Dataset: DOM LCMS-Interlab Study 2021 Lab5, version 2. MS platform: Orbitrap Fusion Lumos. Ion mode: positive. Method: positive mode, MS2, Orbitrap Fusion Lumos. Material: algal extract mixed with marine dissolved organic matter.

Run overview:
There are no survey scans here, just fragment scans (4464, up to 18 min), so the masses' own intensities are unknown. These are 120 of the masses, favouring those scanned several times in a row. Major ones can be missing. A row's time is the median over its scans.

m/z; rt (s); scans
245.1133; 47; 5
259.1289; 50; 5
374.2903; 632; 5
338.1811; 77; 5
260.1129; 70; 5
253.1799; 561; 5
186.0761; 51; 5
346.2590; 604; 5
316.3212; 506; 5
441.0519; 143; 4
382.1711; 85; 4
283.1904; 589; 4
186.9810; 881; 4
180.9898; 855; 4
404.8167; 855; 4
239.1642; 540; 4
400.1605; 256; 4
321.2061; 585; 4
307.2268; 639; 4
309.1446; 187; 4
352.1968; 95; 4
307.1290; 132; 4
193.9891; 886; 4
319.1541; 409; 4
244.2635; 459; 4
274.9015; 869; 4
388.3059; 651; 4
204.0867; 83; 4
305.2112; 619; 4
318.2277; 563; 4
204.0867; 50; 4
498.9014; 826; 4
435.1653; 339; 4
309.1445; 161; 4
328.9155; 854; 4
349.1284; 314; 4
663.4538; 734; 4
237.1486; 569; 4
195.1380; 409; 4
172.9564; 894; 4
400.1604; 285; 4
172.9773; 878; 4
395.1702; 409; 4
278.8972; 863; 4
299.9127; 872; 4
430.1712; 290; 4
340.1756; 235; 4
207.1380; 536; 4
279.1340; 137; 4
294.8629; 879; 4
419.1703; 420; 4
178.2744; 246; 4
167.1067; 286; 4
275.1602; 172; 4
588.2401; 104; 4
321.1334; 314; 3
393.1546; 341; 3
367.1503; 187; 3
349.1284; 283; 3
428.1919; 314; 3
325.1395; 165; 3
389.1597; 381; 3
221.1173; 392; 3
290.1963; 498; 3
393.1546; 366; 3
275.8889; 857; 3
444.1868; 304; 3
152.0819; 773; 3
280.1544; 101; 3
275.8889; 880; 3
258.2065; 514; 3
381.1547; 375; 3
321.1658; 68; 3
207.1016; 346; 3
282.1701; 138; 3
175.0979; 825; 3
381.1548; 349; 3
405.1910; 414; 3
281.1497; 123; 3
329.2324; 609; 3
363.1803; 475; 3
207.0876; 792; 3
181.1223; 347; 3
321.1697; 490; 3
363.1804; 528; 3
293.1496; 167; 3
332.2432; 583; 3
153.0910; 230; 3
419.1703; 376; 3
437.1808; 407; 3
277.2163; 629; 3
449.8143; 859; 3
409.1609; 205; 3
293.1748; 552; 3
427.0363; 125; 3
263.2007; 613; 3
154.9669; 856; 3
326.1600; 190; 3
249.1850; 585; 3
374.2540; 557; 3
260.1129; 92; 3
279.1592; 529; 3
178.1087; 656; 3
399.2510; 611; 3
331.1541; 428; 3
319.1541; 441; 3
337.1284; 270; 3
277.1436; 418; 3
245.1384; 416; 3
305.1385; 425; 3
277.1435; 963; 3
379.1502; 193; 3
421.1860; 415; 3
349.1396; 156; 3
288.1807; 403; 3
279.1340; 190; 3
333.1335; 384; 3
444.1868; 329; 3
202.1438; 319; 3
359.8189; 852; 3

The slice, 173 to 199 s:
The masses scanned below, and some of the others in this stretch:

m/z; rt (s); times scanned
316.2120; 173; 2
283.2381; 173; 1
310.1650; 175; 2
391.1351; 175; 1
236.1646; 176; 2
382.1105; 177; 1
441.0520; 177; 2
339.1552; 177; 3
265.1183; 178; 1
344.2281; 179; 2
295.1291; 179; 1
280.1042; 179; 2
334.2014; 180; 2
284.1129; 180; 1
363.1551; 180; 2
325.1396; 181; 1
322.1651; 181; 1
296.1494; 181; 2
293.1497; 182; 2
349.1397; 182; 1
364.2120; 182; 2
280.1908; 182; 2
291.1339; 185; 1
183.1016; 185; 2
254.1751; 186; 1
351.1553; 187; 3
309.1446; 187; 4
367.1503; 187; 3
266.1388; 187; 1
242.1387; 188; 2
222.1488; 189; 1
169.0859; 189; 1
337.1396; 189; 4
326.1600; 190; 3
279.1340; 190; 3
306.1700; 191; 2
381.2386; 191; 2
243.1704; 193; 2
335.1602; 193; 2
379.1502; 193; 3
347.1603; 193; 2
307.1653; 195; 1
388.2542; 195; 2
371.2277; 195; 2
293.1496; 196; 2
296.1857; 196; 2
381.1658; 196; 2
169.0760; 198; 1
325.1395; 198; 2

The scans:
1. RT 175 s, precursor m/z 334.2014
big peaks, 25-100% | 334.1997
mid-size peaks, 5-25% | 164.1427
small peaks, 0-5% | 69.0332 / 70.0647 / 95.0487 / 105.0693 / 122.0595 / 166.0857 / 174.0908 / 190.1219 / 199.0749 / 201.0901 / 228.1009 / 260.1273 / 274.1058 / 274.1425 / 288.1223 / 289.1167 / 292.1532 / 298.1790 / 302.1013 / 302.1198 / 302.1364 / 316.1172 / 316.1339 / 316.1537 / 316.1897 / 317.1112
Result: C19H28NO4+; most likely C19H27NO4 as [M+H]+. No structure assigned. (p = 0.87).
Peak assignments:
69.0332 C4H5O+
70.0647 C4H8N+
95.0487 C6H7O+
105.0693 C8H9+
122.0595 C7H8NO+
164.1427 C11H18N+ loss of C8H10O4
166.0857 C9H12NO2+ loss of C10H16O2
174.0908 C11H12NO+ loss of C8H16O3
190.1219 C12H16NO+ loss of C7H12O3
201.0901 C13H13O2+ loss of C6H15NO2
260.1273 C15H18NO3+ loss of C4H10O
274.1425 C16H20NO3+ loss of C3H8O
292.1532 C16H22NO4+ loss of C3H6
298.1790 C19H24NO2+ loss of 2 H2O
316.1897 C19H26NO3+ loss of H2O
334.1997 C19H28NO4+ (precursor)
Structure candidates for C19H27NO4 [M+H]+, most likely first:
10% Drotebanol, COc1ccc2c(c1OC)C13CCN(C)C(C2)C1(O)CCC(O)C3
90% something else

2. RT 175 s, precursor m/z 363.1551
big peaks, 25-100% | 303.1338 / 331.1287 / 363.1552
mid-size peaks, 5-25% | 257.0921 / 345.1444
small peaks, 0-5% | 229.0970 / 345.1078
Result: C18H23N2O6+; most likely C18H22N2O6 as [M+H]+. No structure assigned. (p = 0.96).
Peak assignments:
229.0970 C13H13N2O2+ loss of C5H10O4
257.0921 C14H13N2O3+ loss of C4H10O3
303.1338 C16H19N2O4+ loss of C2H4O2
331.1287 C17H19N2O5+ loss of CH4O
345.1444 C18H21N2O5+ loss of H2O
363.1552 C18H23N2O6+ (precursor)

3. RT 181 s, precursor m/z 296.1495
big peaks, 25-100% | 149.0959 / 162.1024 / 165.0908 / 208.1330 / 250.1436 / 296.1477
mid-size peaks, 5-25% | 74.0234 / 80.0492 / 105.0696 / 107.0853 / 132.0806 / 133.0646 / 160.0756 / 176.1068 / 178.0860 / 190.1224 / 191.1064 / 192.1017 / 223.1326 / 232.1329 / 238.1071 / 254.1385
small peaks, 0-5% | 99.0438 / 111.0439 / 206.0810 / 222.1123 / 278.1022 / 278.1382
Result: C15H22NO5+; most likely C15H21NO5 as [M+H]+. No structure assigned. (p = 0.87).
Peak assignments:
74.0234 C2H4NO2+
80.0492 C5H6N+
99.0438 C5H7O2+ loss of C10H15NO3
105.0696 C8H9+ loss of C7H13NO5
107.0853 C8H11+ loss of C7H11NO5
111.0439 C6H7O2+ loss of C9H15NO3
132.0806 C9H10N+ loss of C6H12O5
133.0646 C9H9O+ loss of C6H13NO4
149.0959 C10H13O+ loss of C5H9NO4
160.0756 C10H10NO+ loss of C5H12O4
165.0908 C10H13O2+ loss of C5H9NO3
176.1068 C11H14NO+ loss of C4H8O4
178.0860 C10H12NO2+ loss of C5H10O3
190.1224 C12H16NO+ loss of C3H6O4
191.1064 C12H15O2+ loss of C3H7NO3
192.1017 C11H14NO2+ loss of C4H8O3
206.0810 C11H12NO3+ loss of C4H10O2
208.1330 C12H18NO2+ loss of C3H4O3
222.1123 C12H16NO3+ loss of C3H6O2
223.1326 C13H19O3+ loss of C2H3NO2
232.1329 C14H18NO2+ loss of CH2O2 + H2O
238.1071 C12H16NO4+ loss of C3H6O
250.1436 C14H20NO3+ loss of CH2O2
254.1385 C13H20NO4+ loss of C2H2O
278.1382 C15H20NO4+ loss of H2O
296.1477 C15H22NO5+ (precursor)

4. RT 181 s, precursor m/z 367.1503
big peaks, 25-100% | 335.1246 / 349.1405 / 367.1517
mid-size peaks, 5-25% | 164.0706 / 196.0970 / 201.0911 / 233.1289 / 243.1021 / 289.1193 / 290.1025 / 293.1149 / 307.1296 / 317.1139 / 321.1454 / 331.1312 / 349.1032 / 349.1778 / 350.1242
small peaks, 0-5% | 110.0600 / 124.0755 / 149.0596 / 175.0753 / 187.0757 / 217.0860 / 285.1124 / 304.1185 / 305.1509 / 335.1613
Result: Precursor loses CH4O to 335.1246, CH2O2 to 321.1454, C2H4O2 to 307.1296, C8H13NO5 to 164.0706. Small ions: 124.0755 C7H10NO+, 110.0600 C6H8NO+. No formula scored well. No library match.

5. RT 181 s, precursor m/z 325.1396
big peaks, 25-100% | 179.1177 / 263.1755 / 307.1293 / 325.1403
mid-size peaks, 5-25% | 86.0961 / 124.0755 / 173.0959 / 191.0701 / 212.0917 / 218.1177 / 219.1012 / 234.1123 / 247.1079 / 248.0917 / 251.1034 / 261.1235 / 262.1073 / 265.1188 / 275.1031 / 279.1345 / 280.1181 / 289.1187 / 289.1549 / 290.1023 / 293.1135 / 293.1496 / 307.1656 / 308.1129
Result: Ion formula C15H21N2O6+; adduct and structure open. This scan alone may not settle the call. (p = 0.93).
Peak assignments:
86.0961 C5H12N+
124.0755 C7H10NO+
173.0959 C12H13O+ loss of C3H8N2O5
179.1177 C10H15N2O+ loss of C5H6O5
191.0701 C11H11O3+ loss of C4H10N2O3
212.0917 C10H14NO4+ loss of C5H7NO2
218.1177 C13H16NO2+ loss of C2H5NO4
219.1012 C13H15O3+ loss of C2H6N2O3
234.1123 C13H16NO3+ loss of C2H5NO3
247.1079 C13H15N2O3+ loss of C2H6O3
248.0917 C13H14NO4+ loss of C2H7NO2
261.1235 C14H17N2O3+ loss of CH2O2 + H2O
262.1073 C14H16NO4+ loss of CH5NO2
265.1188 C13H17N2O4+ loss of C2H4O2
275.1031 C14H15N2O4+
280.1181 C14H18NO5+ loss of CH3NO
289.1187 C15H17N2O4+ loss of 2 H2O
290.1023 C15H16NO5+ loss of H2O + NH3
293.1135 C14H17N2O5+ loss of CH4O
307.1293 C15H19N2O5+ loss of H2O
308.1129 C15H18NO6+ loss of NH3
325.1403 C15H21N2O6+ (precursor)

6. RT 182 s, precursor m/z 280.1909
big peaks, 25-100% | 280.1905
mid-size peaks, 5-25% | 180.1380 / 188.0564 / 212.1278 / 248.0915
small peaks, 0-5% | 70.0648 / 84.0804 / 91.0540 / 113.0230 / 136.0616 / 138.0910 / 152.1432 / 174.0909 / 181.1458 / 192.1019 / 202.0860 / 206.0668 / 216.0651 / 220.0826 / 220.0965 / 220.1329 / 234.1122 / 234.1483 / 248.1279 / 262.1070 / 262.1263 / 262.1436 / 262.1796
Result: Best ion formula, uncertain: C16H26NO3+. This scan alone may not settle the call.

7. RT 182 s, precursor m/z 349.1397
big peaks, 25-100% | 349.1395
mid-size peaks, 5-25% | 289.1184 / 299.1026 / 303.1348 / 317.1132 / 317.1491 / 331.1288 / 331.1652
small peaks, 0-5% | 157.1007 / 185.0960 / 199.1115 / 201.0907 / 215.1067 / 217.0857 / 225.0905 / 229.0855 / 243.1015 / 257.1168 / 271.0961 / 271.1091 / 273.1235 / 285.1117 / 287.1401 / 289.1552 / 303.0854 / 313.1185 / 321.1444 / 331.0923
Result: C17H21N2O6+; most likely C17H20N2O6 as [M+H]+. No structure assigned. (p = 0.81).
Peak assignments:
157.1007 C12H13+ loss of C5H8N2O6
185.0960 C13H13O+ loss of C4H8N2O5
199.1115 C14H15O+ loss of C3H6N2O5
201.0907 C13H13O2+ loss of C4H8N2O4
215.1067 C14H15O2+ loss of C3H6N2O4
217.0857 C13H13O3+ loss of C4H8N2O3
225.0905 C15H13O2+ loss of C2H8N2O4
229.0855 C14H13O3+ loss of C3H8N2O3
243.1015 C15H15O3+ loss of C2H6N2O3
257.1168 C16H17O3+ loss of CH4N2O3
271.0961 C16H15O4+ loss of CH6N2O2
273.1235 C15H17N2O3+ loss of C2H4O3
289.1184 C15H17N2O4+ loss of C2H4O2
299.1026 C16H15N2O4+
303.0854 C16H15O6+ loss of CH6N2
313.1185 C17H17N2O4+ loss of 2 H2O
317.1132 C16H17N2O5+ loss of CH4O
321.1444 C16H21N2O5+ loss of CO
331.1288 C17H19N2O5+ loss of H2O
349.1395 C17H21N2O6+ (precursor)

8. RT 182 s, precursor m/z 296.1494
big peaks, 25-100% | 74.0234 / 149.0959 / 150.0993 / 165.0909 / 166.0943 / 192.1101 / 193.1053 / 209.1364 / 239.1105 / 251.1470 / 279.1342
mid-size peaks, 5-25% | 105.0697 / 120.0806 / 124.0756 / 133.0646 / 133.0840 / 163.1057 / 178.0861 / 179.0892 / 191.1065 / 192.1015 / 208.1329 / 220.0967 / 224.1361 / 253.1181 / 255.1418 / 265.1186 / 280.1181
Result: Ion formula C15H22NO5+; adduct and structure open. This scan alone may not settle the call. Much of the strong signal is not assigned to this ion.

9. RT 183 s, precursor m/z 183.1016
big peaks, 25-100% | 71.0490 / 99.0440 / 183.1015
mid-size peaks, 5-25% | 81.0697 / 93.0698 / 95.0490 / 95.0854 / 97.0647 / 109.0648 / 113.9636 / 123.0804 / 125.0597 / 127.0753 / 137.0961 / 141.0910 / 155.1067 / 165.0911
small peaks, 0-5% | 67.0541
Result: Ion formula C10H15O3+; adduct and structure open. (p = 1.00).
Peak assignments:
67.0541 C5H7+ loss of C5H8O3
71.0490 C4H7O+ loss of C6H8O2
81.0697 C6H9+ loss of C4H6O3
93.0698 C7H9+ loss of C3H6O3
95.0490 C6H7O+ loss of C4H8O2
95.0854 C7H11+ loss of C3H4O3
97.0647 C6H9O+ loss of C4H6O2
99.0440 C5H7O2+ loss of C5H8O
109.0648 C7H9O+ loss of C3H6O2
123.0804 C8H11O+ loss of C2H4O2
125.0597 C7H9O2+ loss of C3H6O
127.0753 C7H11O2+ loss of C3H4O
137.0961 C9H13O+ loss of CH2O2
141.0910 C8H13O2+ loss of C2H2O
155.1067 C9H15O2+ loss of CO
165.0911 C10H13O2+ loss of H2O
183.1015 C10H15O3+ (precursor)

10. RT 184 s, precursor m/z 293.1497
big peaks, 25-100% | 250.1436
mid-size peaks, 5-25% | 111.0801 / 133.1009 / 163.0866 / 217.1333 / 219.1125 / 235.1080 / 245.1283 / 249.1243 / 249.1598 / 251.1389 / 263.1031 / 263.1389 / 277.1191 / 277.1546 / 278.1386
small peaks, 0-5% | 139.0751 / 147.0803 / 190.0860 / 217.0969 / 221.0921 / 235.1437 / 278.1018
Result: Probably not a sample metabolite as such: calcium adduct ion, CaC9H25N4O4+. (p = 0.60)

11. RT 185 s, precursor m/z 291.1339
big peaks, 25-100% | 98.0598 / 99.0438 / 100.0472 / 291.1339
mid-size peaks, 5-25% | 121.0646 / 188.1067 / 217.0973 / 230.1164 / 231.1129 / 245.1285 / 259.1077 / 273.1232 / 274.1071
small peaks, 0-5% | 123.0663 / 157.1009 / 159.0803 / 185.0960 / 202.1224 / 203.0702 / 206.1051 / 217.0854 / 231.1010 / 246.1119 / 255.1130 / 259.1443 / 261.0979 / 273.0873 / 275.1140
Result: Ion formula C15H19N2O4+; adduct and structure open. (p = 0.99).
Peak assignments:
98.0598 C5H8NO+ loss of C10H11NO3
99.0438 C5H7O2+ loss of C10H12N2O2
121.0646 C8H9O+ loss of C7H10N2O3
157.1009 C12H13+ loss of C3H6N2O4
159.0803 C11H11O+ loss of C4H8N2O3
185.0960 C13H13O+ loss of C2H6N2O3
188.1067 C12H14NO+ loss of C3H5NO3
202.1224 C13H16NO+ loss of C2H3NO3
203.0702 C12H11O3+ loss of C3H8N2O
217.0854 C13H13O3+ loss of C2H6N2O
217.0973 C12H13N2O2+ loss of C3H6O2
230.1164 C14H16NO2+ loss of CH3NO2
231.1010 C14H15O3+ loss of CH4N2O
231.1129 C13H15N2O2+ loss of C2H4O2
245.1285 C14H17N2O2+ loss of CH2O2
246.1119 C14H16NO3+ loss of CH3NO
255.1130 C15H15N2O2+ loss of 2 H2O
259.1077 C14H15N2O3+ loss of CH4O
273.1232 C15H17N2O3+ loss of H2O
274.1071 C15H16NO4+ loss of NH3
291.1339 C15H19N2O4+ (precursor)

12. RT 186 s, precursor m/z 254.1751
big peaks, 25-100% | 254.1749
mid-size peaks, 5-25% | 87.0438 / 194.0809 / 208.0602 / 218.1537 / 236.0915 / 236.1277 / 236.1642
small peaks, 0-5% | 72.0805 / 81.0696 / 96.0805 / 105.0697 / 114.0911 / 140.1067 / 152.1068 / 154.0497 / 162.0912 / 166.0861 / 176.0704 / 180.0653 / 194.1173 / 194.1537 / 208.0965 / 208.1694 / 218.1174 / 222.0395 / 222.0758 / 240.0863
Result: Ion formula C14H24NO3+; adduct and structure open. (p = 0.99).
Peak assignments:
72.0805 C4H10N+ loss of C10H14O3
81.0696 C6H9+ loss of C8H15NO3
87.0438 C4H7O2+ loss of C10H17NO
96.0805 C6H10N+ loss of C8H14O3
105.0697 C8H9+ loss of C6H15NO3
114.0911 C6H12NO+ loss of C8H12O2
140.1067 C8H14NO+ loss of C6H10O2
152.1068 C9H14NO+ loss of C5H10O2
154.0497 C7H8NO3+ loss of C7H16
166.0861 C9H12NO2+ loss of C5H12O
194.1173 C11H16NO2+ loss of C3H8O
194.1537 C12H20NO+ loss of C2H4O2
208.1694 C13H22NO+ loss of CH2O2
218.1537 C14H20NO+ loss of 2 H2O
236.1642 C14H22NO2+ loss of H2O
254.1749 C14H24NO3+ (precursor)

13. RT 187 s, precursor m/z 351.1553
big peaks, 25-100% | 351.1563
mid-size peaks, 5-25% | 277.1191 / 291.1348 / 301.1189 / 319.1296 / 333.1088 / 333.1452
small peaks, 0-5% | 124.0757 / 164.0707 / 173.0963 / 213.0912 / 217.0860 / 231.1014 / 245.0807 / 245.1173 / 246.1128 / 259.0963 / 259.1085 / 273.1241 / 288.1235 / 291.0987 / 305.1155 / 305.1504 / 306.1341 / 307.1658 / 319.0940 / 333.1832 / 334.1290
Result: Ion formula C17H23N2O6+; adduct and structure open.

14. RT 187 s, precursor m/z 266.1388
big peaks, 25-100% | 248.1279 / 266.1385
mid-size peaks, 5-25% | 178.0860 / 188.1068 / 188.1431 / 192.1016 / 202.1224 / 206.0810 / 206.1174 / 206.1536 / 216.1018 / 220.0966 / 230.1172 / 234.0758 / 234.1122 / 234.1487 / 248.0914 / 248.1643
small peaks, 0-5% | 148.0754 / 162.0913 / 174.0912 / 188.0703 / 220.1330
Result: Ion formula C14H20NO4+; adduct and structure open. (p = 1.00).
Peak assignments:
148.0754 C9H10NO+ loss of C5H10O3
162.0913 C10H12NO+ loss of C4H8O3
174.0912 C11H12NO+ loss of C3H8O3
178.0860 C10H12NO2+ loss of C4H8O2
188.0703 C11H10NO2+
188.1068 C12H14NO+ loss of C2H6O3
188.1431 C13H18N+ loss of CH2O4
192.1016 C11H14NO2+ loss of C3H6O2
202.1224 C13H16NO+ loss of CH2O2 + H2O
206.0810 C11H12NO3+ loss of C3H8O
206.1174 C12H16NO2+ loss of C2H4O2
216.1018 C13H14NO2+
220.0966 C12H14NO3+ loss of C2H6O
220.1330 C13H18NO2+ loss of CH2O2
230.1172 C14H16NO2+ loss of 2 H2O
234.1122 C13H16NO3+ loss of CH4O
248.1279 C14H18NO3+ loss of H2O
266.1385 C14H20NO4+ (precursor)

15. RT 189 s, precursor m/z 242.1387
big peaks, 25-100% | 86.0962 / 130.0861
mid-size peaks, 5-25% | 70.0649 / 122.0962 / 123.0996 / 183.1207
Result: Ion formula C12H20NO4+; adduct and structure open. (p = 1.00).
Peak assignments:
70.0649 C4H8N+ loss of C8H12O4
86.0962 C5H12N+ loss of C7H8O4
122.0962 C8H12N+ loss of C4H8O4
130.0861 C6H12NO2+ loss of C6H8O2

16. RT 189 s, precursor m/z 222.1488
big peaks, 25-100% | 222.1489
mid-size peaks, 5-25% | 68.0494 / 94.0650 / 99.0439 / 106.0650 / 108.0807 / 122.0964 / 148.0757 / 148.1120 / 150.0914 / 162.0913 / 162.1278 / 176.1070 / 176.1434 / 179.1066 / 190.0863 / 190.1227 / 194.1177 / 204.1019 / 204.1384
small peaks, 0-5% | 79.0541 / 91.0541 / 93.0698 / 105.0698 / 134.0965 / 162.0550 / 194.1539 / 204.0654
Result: Ion formula C13H20NO2+; adduct and structure open. (p = 1.00).
Peak assignments:
68.0494 C4H6N+ loss of C9H14O2
79.0541 C6H7+ loss of C7H13NO2
91.0541 C7H7+ loss of C6H13NO2
93.0698 C7H9+ loss of C6H11NO2
94.0650 C6H8N+ loss of C7H12O2
99.0439 C5H7O2+ loss of C8H13N
105.0698 C8H9+ loss of C5H11NO2
106.0650 C7H8N+ loss of C6H12O2
108.0807 C7H10N+ loss of C6H10O2
122.0964 C8H12N+ loss of C5H8O2
134.0965 C9H12N+ loss of C4H8O2
148.0757 C9H10NO+ loss of C4H10O
148.1120 C10H14N+ loss of C3H6O2
150.0914 C9H12NO+ loss of C4H8O
162.0913 C10H12NO+ loss of C3H8O
162.1278 C11H16N+ loss of C2H4O2
176.1070 C11H14NO+ loss of C2H6O
176.1434 C12H18N+ loss of CH2O2
179.1066 C11H15O2+ loss of C2H5N
190.1227 C12H16NO+ loss of CH4O
194.1177 C11H16NO2+ loss of C2H4
194.1539 C12H20NO+ loss of CO
204.1384 C13H18NO+ loss of H2O
222.1489 C13H20NO2+ (precursor)

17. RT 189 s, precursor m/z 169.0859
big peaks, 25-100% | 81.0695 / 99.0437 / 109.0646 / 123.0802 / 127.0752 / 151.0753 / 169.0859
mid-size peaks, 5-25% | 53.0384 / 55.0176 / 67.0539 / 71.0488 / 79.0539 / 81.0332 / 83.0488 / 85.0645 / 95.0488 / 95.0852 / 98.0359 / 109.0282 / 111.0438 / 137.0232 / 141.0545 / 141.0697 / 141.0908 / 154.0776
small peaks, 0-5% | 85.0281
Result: C9H13O3+; most likely C9H12O3 as [M+H]+. No structure assigned. (p = 0.88).
Peak assignments:
53.0384 C4H5+ loss of C5H8O3
55.0176 C3H3O+ loss of C6H10O2
67.0539 C5H7+ loss of C4H6O3
71.0488 C4H7O+ loss of C5H6O2
79.0539 C6H7+ loss of C3H6O3
81.0332 C5H5O+ loss of C4H8O2
81.0695 C6H9+ loss of C3H4O3
83.0488 C5H7O+ loss of C4H6O2
85.0281 C4H5O2+ loss of C5H8O
85.0645 C5H9O+ loss of C4H4O2
95.0488 C6H7O+ loss of C3H6O2
95.0852 C7H11+ loss of C2H2O3
99.0437 C5H7O2+ loss of C4H6O
109.0282 C6H5O2+ loss of C3H8O
109.0646 C7H9O+ loss of C2H4O2
111.0438 C6H7O2+ loss of C3H6O
123.0802 C8H11O+ loss of CH2O2
127.0752 C7H11O2+ loss of C2H2O
141.0545 C7H9O3+ loss of C2H4
141.0908 C8H13O2+ loss of CO
151.0753 C9H11O2+ loss of H2O
169.0859 C9H13O3+ (precursor)
Structure candidates for C9H12O3 [M+H]+, most likely first:
6% 3-methyl-4,7-dioxooct-2-enal, CC(=O)CCC(=O)C(C)=CC=O
5% 3-acetyl-4-methylhex-3-ene-2,5-dione, CC(=O)C(C)=C(C(C)=O)C(C)=O
4% 4-acetylhept-3-ene-2,6-dione, CC(=O)C=C(CC(C)=O)C(C)=O
4% CC(=O)C1=C(C)OC2OCCC12
81% something else

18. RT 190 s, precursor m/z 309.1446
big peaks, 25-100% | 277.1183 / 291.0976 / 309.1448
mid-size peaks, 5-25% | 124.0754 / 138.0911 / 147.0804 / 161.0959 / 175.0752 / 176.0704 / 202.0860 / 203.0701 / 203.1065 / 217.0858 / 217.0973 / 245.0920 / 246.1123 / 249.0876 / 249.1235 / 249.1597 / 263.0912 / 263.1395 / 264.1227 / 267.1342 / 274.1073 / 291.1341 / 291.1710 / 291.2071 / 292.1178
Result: C15H21N2O5+; most likely C15H20N2O5 as [M+H]+. No structure assigned. (p = 0.80).
Peak assignments:
124.0754 C7H10NO+ loss of C8H11NO4
138.0911 C8H12NO+ loss of C7H9NO4
147.0804 C10H11O+ loss of C5H10N2O4
161.0959 C11H13O+ loss of C4H8N2O4
175.0752 C11H11O2+ loss of C4H10N2O3
176.0704 C10H10NO2+ loss of C5H11NO3
202.0860 C12H12NO2+ loss of C3H9NO3
203.0701 C12H11O3+ loss of C3H10N2O2
203.1065 C13H15O2+ loss of C2H6N2O3
217.0858 C13H13O3+ loss of C2H8N2O2
217.0973 C12H13N2O2+ loss of C3H8O3
245.0920 C13H13N2O3+
246.1123 C14H16NO3+ loss of CH5NO2
249.0876 C12H13N2O4+ loss of C3H8O
249.1235 C13H17N2O3+ loss of C2H4O2
263.0912 C14H15O5+ loss of CH6N2
263.1395 C14H19N2O3+ loss of CH2O2
264.1227 C14H18NO4+ loss of CH3NO
267.1342 C13H19N2O4+ loss of C2H2O
274.1073 C15H16NO4+ loss of H2O + NH3
277.1183 C14H17N2O4+ loss of CH4O
291.1341 C15H19N2O4+ loss of H2O
292.1178 C15H18NO5+ loss of NH3
309.1448 C15H21N2O5+ (precursor)

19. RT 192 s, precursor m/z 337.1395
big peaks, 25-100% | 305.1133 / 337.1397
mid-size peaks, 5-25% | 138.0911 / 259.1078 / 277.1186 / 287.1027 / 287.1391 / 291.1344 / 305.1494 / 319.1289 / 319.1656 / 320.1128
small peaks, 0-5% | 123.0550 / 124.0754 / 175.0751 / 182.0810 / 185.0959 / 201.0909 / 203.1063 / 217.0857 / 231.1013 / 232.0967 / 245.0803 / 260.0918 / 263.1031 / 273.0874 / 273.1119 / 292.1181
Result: Best ion formula, uncertain: C16H21N2O6+. (p = 0.76).
Peak assignments:
123.0550 C6H7N2O+
124.0754 C7H10NO+
138.0911 C8H12NO+ loss of C8H9NO5
175.0751 C11H11O2+ loss of C5H10N2O4
182.0810 C9H12NO3+ loss of C7H9NO3
185.0959 C13H13O+ loss of C3H8N2O5
201.0909 C13H13O2+ loss of C3H8N2O4
203.1063 C13H15O2+ loss of C3H6N2O4
217.0857 C13H13O3+ loss of C3H8N2O3
231.1013 C14H15O3+ loss of C2H6N2O3
232.0967 C13H14NO3+ loss of C3H7NO3
245.0803 C14H13O4+ loss of C2H8N2O2
259.1078 C14H15N2O3+ loss of C2H6O3
260.0918 C14H14NO4+ loss of C2H7NO2
263.1031 C13H15N2O4+ loss of C3H6O2
273.0874 C14H13N2O4+
277.1186 C14H17N2O4+ loss of C2H4O2
287.1027 C15H15N2O4+
291.1344 C15H19N2O4+ loss of CH2O2
292.1181 C15H18NO5+ loss of CH3NO
305.1133 C15H17N2O5+ loss of CH4O
319.1289 C16H19N2O5+ loss of H2O
320.1128 C16H18NO6+ loss of NH3
337.1397 C16H21N2O6+ (precursor)

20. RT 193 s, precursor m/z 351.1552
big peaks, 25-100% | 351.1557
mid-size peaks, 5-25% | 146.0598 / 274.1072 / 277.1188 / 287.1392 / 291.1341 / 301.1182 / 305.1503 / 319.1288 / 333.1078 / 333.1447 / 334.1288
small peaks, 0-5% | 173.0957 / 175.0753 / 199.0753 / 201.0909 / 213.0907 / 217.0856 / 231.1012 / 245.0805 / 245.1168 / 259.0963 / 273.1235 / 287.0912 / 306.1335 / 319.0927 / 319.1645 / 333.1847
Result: Ion formula C17H23N2O6+; adduct and structure open. (p = 1.00).
Peak assignments:
146.0598 C9H8NO+
173.0957 C12H13O+ loss of C5H10N2O5
175.0753 C11H11O2+ loss of C6H12N2O4
199.0753 C13H11O2+ loss of C4H12N2O4
201.0909 C13H13O2+ loss of C4H10N2O4
213.0907 C14H13O2+ loss of C3H10N2O4
217.0856 C13H13O3+ loss of C4H10N2O3
231.1012 C14H15O3+ loss of C3H8N2O3
245.0805 C14H13O4+ loss of C3H10N2O2
245.1168 C15H17O3+ loss of C2H6N2O3
259.0963 C15H15O4+ loss of C2H8N2O2
273.1235 C15H17N2O3+ loss of C2H6O3
274.1072 C15H16NO4+ loss of C2H7NO2
277.1188 C14H17N2O4+ loss of C3H6O2
287.0912 C16H15O5+
287.1392 C16H19N2O3+ loss of CH2O2 + H2O
291.1341 C15H19N2O4+ loss of C2H4O2
301.1182 C16H17N2O4+
306.1335 C16H20NO5+ loss of CH3NO
319.1288 C16H19N2O5+ loss of CH4O
333.1447 C17H21N2O5+ loss of H2O
334.1288 C17H20NO6+ loss of NH3
351.1557 C17H23N2O6+ (precursor)

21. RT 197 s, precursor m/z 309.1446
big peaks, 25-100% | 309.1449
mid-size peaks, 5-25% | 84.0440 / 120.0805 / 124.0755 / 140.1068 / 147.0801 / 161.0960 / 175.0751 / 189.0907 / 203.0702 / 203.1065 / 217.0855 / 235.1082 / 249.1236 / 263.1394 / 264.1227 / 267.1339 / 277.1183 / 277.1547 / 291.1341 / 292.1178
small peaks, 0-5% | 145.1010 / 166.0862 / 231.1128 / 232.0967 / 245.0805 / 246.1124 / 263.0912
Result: Ion formula C15H21N2O5+; adduct and structure open. (p = 0.95).
Peak assignments:
84.0440 C4H6NO+
120.0805 C8H10N+ loss of C7H11NO5
124.0755 C7H10NO+ loss of C8H11NO4
140.1068 C8H14NO+ loss of C7H7NO4
145.1010 C11H13+ loss of C4H8N2O5
147.0801 C10H11O+ loss of C5H10N2O4
161.0960 C11H13O+ loss of C4H8N2O4
166.0862 C9H12NO2+ loss of C6H9NO3
175.0751 C11H11O2+ loss of C4H10N2O3
189.0907 C12H13O2+ loss of C3H8N2O3
203.0702 C12H11O3+ loss of C3H10N2O2
203.1065 C13H15O2+ loss of C2H6N2O3
217.0855 C13H13O3+ loss of C2H8N2O2
231.1128 C13H15N2O2+ loss of C2H6O3
232.0967 C13H14NO3+ loss of C2H7NO2
235.1082 C12H15N2O3+ loss of C3H6O2
245.0805 C14H13O4+
246.1124 C14H16NO3+ loss of CH5NO2
249.1236 C13H17N2O3+ loss of C2H4O2
263.0912 C14H15O5+ loss of CH6N2
263.1394 C14H19N2O3+ loss of CH2O2
264.1227 C14H18NO4+ loss of CH3NO
267.1339 C13H19N2O4+ loss of C2H2O
277.1183 C14H17N2O4+ loss of CH4O
291.1341 C15H19N2O4+ loss of H2O
292.1178 C15H18NO5+ loss of NH3
309.1449 C15H21N2O5+ (precursor)

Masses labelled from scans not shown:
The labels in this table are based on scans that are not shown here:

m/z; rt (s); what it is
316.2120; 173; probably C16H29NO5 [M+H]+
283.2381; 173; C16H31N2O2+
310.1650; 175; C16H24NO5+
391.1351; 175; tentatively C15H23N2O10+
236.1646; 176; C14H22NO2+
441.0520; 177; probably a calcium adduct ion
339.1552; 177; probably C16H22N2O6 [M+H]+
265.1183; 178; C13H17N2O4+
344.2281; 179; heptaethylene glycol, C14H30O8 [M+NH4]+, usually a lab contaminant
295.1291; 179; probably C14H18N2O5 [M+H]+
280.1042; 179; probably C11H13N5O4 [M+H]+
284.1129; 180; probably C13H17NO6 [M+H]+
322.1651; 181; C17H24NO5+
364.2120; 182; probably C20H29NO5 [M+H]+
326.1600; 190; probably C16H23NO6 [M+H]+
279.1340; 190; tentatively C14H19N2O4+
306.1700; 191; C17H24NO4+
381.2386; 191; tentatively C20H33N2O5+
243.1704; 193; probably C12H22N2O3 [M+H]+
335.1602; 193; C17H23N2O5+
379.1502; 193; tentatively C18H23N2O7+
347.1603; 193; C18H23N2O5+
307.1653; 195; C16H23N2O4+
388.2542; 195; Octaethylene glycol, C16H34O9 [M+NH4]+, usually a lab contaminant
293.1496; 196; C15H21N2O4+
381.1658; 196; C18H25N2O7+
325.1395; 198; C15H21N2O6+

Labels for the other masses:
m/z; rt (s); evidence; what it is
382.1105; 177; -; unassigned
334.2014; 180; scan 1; probably C19H27NO4 [M+H]+
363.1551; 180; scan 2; probably C18H22N2O6 [M+H]+
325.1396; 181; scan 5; probably C15H21N2O6+
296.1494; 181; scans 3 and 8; probably C15H21NO5 [M+H]+
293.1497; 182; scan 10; probably a calcium adduct ion
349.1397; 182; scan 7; probably C17H20N2O6 [M+H]+
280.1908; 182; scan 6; tentatively C16H26NO3+
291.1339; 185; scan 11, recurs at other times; C15H19N2O4+ (perhaps background, or a peak's tail)
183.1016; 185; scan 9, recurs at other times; C10H15O3+ (perhaps background, or a peak's tail)
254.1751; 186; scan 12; C14H24NO3+
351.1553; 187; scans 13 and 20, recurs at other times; probably C17H23N2O6+ (perhaps background, or a peak's tail)
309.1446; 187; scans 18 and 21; probably C15H20N2O5 [M+H]+
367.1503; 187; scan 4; unassigned
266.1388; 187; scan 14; C14H20NO4+
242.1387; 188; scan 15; C12H20NO4+
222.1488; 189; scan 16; C13H20NO2+
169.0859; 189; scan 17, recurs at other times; probably C9H12O3 [M+H]+ (perhaps background, or a peak's tail)
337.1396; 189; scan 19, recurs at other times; tentatively C16H21N2O6+ (perhaps background, or a peak's tail)
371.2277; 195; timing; probably [M+H]+ of the molecule that gives 388.2542 (Octaethylene glycol), usually a lab contaminant
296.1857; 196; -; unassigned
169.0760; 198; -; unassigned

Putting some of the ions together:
- At 195 s, 2 masses probably come from one molecule, Octaethylene glycol (C16H34O9), usually a lab contaminant: 388.2542 [M+NH4]+ and 371.2277 [M+H]+.